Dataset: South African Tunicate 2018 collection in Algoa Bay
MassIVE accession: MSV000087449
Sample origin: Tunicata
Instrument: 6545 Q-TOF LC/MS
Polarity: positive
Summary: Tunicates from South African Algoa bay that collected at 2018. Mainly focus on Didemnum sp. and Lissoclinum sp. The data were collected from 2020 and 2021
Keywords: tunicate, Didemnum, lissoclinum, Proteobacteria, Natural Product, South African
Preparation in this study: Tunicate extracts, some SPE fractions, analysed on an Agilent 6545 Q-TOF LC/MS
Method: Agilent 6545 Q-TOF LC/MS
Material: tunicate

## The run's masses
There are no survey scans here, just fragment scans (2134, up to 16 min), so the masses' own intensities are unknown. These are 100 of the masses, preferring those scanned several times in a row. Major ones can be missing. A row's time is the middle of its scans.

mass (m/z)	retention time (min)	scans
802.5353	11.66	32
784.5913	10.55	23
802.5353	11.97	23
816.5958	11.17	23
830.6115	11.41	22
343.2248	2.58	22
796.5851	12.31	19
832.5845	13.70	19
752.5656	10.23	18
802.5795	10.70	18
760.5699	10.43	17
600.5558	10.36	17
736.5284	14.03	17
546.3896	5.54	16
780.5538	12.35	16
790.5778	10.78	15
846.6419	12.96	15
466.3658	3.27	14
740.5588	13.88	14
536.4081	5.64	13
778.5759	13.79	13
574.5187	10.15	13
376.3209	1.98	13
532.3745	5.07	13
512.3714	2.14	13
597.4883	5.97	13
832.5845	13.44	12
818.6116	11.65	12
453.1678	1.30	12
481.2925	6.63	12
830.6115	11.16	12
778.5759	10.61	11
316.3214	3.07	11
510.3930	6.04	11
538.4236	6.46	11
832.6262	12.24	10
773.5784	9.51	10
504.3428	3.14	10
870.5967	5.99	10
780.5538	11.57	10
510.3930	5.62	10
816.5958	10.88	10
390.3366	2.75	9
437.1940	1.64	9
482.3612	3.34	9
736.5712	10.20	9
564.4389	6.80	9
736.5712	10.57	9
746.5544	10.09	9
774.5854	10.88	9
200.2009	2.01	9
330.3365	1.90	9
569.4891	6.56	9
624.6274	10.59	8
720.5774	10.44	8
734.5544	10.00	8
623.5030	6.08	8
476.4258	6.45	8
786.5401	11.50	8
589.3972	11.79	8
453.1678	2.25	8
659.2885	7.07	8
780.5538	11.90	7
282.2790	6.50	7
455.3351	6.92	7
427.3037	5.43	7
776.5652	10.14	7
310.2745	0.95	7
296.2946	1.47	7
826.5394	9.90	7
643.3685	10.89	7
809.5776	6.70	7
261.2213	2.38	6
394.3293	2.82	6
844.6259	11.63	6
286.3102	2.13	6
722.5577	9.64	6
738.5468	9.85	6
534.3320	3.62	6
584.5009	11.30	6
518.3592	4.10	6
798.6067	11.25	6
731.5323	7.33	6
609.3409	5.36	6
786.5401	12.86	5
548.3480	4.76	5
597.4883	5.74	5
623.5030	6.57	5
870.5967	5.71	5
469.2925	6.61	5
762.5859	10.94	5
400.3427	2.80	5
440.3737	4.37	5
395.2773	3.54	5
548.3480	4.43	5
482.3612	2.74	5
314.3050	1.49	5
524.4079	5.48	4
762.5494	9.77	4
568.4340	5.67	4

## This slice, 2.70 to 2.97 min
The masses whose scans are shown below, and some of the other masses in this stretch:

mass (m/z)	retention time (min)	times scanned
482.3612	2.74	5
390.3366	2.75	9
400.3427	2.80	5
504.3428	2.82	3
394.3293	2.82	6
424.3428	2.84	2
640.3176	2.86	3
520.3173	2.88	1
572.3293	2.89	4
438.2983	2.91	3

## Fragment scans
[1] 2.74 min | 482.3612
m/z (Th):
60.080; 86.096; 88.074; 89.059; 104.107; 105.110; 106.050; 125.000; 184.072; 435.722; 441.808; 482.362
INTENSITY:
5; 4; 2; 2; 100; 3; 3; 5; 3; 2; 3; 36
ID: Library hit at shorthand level: LPC O-16:0 | C24H52NO6P | [M+H]+. The spectrum gives chain length, not branching or attachment site. Compound class: ether lysophosphatidylcholine.
Assigned peaks:
- 60.080 C3H10N+
- 86.096 C5H12N+
- 104.107 C5H14NO+
- 125.000 C2H6O4P+
- 482.362 C24H53NO6P+ (precursor)

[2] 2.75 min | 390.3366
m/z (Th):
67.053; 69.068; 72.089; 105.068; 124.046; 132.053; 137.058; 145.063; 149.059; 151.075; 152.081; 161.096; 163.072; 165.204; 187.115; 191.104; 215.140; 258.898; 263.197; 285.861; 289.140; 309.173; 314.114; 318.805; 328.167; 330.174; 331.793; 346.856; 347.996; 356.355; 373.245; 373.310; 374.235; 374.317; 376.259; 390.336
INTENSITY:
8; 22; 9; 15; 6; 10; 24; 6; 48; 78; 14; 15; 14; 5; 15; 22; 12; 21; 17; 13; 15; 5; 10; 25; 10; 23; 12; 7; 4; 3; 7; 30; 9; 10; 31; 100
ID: The ion is C25H44NO2+. Much of the strong signal is not assigned to this ion.

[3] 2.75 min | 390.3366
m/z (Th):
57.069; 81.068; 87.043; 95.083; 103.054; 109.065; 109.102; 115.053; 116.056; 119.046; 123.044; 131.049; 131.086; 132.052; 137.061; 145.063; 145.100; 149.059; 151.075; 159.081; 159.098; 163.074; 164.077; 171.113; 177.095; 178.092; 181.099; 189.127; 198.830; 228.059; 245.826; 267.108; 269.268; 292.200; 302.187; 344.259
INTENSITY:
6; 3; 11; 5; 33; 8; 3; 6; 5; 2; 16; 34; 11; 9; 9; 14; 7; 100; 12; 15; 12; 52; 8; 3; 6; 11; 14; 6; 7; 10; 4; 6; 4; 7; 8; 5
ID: The ion is C25H44NO2+.
Assigned peaks:
- 57.069 C4H9+
- 103.054 C8H7+
- 109.065 C7H9O+
- 115.053 C9H7+
- 123.044 C7H7O2+
- 131.049 C9H7O+
- 131.086 C10H11+
- 145.100 C11H13+
- 149.059 C9H9O2+
- 151.075 C9H11O2+
- 159.081 C11H11O+
- 189.127 C13H17O+

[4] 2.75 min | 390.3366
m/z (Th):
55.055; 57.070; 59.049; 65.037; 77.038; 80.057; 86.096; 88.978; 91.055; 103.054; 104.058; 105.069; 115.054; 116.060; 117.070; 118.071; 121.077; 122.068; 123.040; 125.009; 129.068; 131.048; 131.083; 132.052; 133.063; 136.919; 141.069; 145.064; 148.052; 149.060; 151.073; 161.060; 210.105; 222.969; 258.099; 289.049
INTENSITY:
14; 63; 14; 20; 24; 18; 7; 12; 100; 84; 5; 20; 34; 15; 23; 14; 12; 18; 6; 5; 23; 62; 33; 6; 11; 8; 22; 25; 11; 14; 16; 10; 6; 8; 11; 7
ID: The ion is C25H44NO2+.
Assigned peaks:
- 55.055 C4H7+
- 57.070 C4H9+
- 59.049 C3H7O+
- 77.038 C6H5+
- 86.096 C5H12N+
- 91.055 C7H7+
- 103.054 C8H7+
- 115.054 C9H7+
- 117.070 C9H9+
- 131.048 C9H7O+
- 141.069 C11H9+
- 145.064 C10H9O+
- 148.052 C9H8O2+•
- 149.060 C9H9O2+
- 161.060 C10H9O2+

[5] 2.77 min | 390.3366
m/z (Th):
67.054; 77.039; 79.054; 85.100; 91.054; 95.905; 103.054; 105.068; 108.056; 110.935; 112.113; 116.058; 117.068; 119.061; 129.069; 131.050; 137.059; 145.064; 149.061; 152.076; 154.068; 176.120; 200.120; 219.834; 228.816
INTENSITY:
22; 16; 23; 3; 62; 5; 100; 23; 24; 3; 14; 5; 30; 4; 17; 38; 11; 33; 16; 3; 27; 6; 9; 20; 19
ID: The ion is C25H44NO2+.
Assigned peaks:
- 67.054 C5H7+
- 77.039 C6H5+
- 79.054 C6H7+
- 91.054 C7H7+
- 103.054 C8H7+
- 108.056 C7H8O+•
- 129.069 C10H9+
- 137.059 C8H9O2+

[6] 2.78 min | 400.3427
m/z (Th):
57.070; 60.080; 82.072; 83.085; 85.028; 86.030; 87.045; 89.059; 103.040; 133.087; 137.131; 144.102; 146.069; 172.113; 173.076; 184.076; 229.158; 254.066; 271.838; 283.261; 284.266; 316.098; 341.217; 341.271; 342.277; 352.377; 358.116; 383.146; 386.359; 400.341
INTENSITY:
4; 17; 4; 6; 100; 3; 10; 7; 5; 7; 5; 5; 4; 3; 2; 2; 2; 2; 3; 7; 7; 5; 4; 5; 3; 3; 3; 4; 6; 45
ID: The ion is C23H46NO4+. Class: Fatty Acyls.
Assigned peaks:
- 60.080 C3H10N+
- 83.085 C6H11+
- 85.028 C4H5O2+
- 87.045 C4H7O2+
- 103.040 C4H7O3+
- 144.102 C7H14NO2+
- 400.341 C23H46NO4+ (precursor)

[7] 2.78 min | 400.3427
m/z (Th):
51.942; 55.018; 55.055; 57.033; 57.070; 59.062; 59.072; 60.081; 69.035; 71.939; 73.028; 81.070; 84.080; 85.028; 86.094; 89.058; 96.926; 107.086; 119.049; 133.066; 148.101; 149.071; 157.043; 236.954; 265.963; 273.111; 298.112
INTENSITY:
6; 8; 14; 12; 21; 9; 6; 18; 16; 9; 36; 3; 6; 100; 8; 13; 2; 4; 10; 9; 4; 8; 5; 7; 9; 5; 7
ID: The ion is C23H46NO4+. Class: Fatty Acyls.
Assigned peaks:
- 55.018 C3H3O+
- 55.055 C4H7+
- 57.033 C3H5O+
- 57.070 C4H9+
- 60.081 C3H10N+
- 73.028 C3H5O2+
- 84.080 C5H10N+
- 85.028 C4H5O2+
- 119.049 C8H7O+

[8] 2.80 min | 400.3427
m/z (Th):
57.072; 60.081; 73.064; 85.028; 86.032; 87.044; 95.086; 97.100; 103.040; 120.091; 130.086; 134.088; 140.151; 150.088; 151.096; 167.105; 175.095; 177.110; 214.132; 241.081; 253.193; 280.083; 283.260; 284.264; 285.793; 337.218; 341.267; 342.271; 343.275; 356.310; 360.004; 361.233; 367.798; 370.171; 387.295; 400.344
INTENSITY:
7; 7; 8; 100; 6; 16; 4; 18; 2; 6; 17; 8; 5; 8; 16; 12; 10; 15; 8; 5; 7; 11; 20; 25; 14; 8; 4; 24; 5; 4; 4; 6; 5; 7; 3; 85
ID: Lipid: CAR 16:0 (C23H45NO4, [M+H]+). The spectrum gives chain length, not branching or attachment site.
Assigned peaks:
- 60.081 C3H10N+
- 73.064 C4H9O+
- 85.028 C4H5O2+
- 87.044 C4H7O2+
- 95.086 C7H11+
- 97.100 C7H13+
- 130.086 C6H12NO2+
- 151.096 C6H15O4+
- 341.267 C20H37O4+ loss of C3H9N
- 400.344 C23H46NO4+ (precursor)

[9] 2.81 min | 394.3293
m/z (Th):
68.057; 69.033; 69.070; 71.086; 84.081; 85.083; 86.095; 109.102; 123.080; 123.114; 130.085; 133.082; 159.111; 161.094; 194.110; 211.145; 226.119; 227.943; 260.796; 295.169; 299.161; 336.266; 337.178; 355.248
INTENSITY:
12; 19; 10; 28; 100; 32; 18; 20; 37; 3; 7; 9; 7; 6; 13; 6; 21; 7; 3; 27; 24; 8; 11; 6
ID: Fragments with one fitting formula: 109.102 C8H13+, 84.081 C5H10N+, 71.086 C5H11+, 69.070 C5H9+. Possible markers: 84.081 (lysine or pipecolate immonium).

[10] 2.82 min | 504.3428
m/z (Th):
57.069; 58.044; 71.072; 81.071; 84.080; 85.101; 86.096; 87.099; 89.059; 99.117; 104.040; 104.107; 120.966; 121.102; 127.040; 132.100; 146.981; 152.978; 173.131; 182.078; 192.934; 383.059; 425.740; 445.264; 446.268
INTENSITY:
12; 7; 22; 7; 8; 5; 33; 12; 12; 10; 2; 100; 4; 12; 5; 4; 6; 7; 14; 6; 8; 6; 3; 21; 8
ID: Comes out with scan 1, and the two masses fit one molecule, C24H52NO6P, as [M+H]+ there and [M+Na]+ here. A weak lead: LPC O-16:0, C24H52NO6P, [M+Na]+.
Assigned peaks:
- 57.069 C4H9+
- 84.080 C5H10N+
- 85.101 C6H13+
- 86.096 C5H12N+
- 99.117 C7H15+
- 104.107 C5H14NO+
- 127.040 C6H7O3+
- 146.981 C2H5NaO4P+

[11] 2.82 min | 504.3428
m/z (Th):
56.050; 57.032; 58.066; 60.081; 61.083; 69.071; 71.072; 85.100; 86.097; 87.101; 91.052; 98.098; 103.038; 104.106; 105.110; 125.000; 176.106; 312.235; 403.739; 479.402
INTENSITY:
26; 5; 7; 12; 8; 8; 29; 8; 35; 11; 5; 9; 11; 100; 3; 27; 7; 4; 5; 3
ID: Appears at about the same time as scan 1, and together they fit one molecule, C24H52NO6P, as [M+H]+ there and [M+Na]+ here. So this ion is probably C24H52NNaO6P+.
Assigned peaks:
- 56.050 C3H6N+
- 58.066 C3H8N+
- 60.081 C3H10N+
- 85.100 C6H13+
- 86.097 C5H12N+
- 104.106 C5H14NO+
- 176.106 C11H14NO+

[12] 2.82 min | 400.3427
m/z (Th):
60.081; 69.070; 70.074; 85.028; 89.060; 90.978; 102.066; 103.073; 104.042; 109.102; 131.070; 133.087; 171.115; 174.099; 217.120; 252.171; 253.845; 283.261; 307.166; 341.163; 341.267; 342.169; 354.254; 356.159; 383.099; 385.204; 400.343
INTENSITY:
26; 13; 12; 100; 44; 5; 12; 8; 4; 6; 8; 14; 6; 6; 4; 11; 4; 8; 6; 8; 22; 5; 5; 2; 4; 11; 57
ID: Lipid: CAR 16:0 (C23H45NO4, [M+H]+). The spectrum gives chain length, not branching or attachment site.
Assigned peaks:
- 60.081 C3H10N+
- 69.070 C5H9+
- 85.028 C4H5O2+
- 109.102 C8H13+
- 131.070 C6H11O3+
- 341.267 C20H37O4+ loss of C3H9N
- 400.343 C23H46NO4+ (precursor)

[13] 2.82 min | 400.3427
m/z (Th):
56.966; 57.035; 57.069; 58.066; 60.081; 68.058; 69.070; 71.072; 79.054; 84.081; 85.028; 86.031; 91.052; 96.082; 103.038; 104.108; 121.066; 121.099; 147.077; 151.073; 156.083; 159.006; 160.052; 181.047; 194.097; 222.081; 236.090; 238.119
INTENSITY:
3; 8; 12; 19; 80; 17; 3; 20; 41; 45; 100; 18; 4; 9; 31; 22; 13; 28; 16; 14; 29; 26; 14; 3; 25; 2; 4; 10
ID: The ion is C23H46NO4+. Class: Fatty Acyls.
Assigned peaks:
- 57.069 C4H9+
- 60.081 C3H10N+
- 79.054 C6H7+
- 84.081 C5H10N+
- 85.028 C4H5O2+
- 103.038 C4H7O3+
- 104.108 C5H14NO+

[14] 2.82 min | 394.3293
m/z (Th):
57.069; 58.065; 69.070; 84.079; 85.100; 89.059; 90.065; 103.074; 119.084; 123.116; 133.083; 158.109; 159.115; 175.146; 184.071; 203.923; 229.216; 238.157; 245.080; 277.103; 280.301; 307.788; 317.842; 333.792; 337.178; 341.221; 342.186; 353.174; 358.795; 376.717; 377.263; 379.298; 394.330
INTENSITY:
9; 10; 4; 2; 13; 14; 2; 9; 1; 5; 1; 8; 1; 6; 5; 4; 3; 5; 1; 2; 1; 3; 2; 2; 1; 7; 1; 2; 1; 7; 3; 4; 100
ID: Fragments with one fitting formula: 123.116 C9H15+, 89.059 C4H9O2+, 69.070 C5H9+, 58.065 C3H8N+, 57.069 C4H9+. Possible markers: 89.059 (polyethylene glycol unit).

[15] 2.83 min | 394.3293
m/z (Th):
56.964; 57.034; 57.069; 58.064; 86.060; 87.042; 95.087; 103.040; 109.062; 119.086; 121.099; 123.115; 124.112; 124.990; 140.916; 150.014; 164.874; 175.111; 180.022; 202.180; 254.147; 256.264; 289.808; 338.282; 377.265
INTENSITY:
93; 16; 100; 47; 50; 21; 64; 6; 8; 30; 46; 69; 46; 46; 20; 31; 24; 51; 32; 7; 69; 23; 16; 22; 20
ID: Fragments with one fitting formula: 124.112 C8H14N+, 119.086 C9H11+, 103.040 C4H7O3+, 86.060 C4H8NO+, 57.069 C4H9+, 57.034 C3H5O+.

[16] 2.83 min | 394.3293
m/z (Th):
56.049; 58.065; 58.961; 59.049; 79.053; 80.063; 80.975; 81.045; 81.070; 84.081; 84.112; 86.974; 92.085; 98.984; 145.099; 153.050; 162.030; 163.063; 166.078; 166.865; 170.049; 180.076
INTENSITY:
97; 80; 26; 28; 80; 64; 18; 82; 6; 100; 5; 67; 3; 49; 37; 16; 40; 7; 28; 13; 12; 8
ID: Fragments with one fitting formula: 84.081 C5H10N+, 81.070 C6H9+, 81.045 C4H5N2+, 59.049 C3H7O+, 58.065 C3H8N+, 56.049 C3H6N+. Possible markers: 84.081 (lysine or pipecolate immonium).

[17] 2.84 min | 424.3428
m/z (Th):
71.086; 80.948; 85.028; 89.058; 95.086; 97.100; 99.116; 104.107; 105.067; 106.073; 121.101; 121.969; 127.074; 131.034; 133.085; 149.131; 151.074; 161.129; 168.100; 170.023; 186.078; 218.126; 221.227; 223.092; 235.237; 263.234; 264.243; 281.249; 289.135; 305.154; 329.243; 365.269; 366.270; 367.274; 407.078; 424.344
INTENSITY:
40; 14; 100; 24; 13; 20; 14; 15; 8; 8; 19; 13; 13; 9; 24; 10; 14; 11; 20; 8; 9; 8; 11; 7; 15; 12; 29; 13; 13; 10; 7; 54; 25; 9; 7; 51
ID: Level 3: CAR 18:2 | C25H45NO4 | [M+H]+.
Assigned peaks:
- 71.086 C5H11+
- 85.028 C4H5O2+
- 95.086 C7H11+
- 97.100 C7H13+
- 99.116 C7H15+
- 104.107 C5H14NO+
- 121.101 C9H13+
- 131.034 C5H7O4+
- 221.227 C16H29+
- 281.249 C18H33O2+
- 365.269 C22H37O4+ loss of C3H9N
- 424.344 C25H46NO4+ (precursor)

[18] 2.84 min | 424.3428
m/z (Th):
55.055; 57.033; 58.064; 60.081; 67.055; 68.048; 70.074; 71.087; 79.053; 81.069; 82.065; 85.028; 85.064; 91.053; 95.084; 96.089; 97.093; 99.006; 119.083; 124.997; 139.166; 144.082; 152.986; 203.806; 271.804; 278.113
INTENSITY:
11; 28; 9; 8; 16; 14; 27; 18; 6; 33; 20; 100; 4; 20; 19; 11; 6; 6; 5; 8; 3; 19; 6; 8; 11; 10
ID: The ion is C25H46NO4+. Class: Fatty Acyls.
Assigned peaks:
- 55.055 C4H7+
- 57.033 C3H5O+
- 58.064 C3H8N+
- 60.081 C3H10N+
- 67.055 C5H7+
- 81.069 C6H9+
- 82.065 C5H8N+
- 85.028 C4H5O2+

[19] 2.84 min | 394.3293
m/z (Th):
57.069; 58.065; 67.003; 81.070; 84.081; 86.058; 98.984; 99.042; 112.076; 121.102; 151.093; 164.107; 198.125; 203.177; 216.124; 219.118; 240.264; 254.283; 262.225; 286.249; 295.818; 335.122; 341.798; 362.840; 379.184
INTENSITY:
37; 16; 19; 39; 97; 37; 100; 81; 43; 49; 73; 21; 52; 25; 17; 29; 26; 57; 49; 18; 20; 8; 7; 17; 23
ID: Fragments with one fitting formula: 164.107 C10H14NO+, 121.102 C9H13+, 112.076 C6H10NO+, 84.081 C5H10N+, 81.070 C6H9+, 58.065 C3H8N+, 57.069 C4H9+. Possible markers: 84.081 (lysine or pipecolate immonium).

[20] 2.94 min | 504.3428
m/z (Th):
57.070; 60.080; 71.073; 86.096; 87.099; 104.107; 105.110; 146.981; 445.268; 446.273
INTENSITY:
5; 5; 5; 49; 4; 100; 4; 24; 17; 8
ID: Elutes with scan 1, and together they fit one molecule, C24H52NO6P, as [M+H]+ there and [M+Na]+ here. The ion is then C24H52NNaO6P+.
Assigned peaks:
- 57.070 C4H9+
- 60.080 C3H10N+
- 86.096 C5H12N+
- 104.107 C5H14NO+
- 146.981 C2H5NaO4P+
- 445.268 C21H43NaO6P+ loss of C3H9N

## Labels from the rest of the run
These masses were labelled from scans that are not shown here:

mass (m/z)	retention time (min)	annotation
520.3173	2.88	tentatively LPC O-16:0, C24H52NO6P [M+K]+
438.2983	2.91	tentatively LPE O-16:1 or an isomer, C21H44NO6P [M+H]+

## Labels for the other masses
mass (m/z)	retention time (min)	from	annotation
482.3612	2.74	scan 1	putatively LPC O-16:0, C24H52NO6P [M+H]+
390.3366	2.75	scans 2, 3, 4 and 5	probably C25H44NO2+ (the spectrum may be mixed)
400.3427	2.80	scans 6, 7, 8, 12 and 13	CAR 16:0, C23H45NO4 [M+H]+
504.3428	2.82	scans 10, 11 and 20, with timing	probably [M+Na]+ of the molecule that gives 482.3612 (putatively LPC O-16:0)
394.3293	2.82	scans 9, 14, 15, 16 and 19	unassigned
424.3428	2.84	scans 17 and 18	CAR 18:2, C25H45NO4 [M+H]+
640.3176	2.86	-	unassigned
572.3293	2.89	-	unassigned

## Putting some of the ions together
- At 2.74 min, 2 masses probably come from one molecule, putatively LPC O-16:0 (C24H52NO6P): 482.3612 [M+H]+ and 504.3428 [M+Na]+.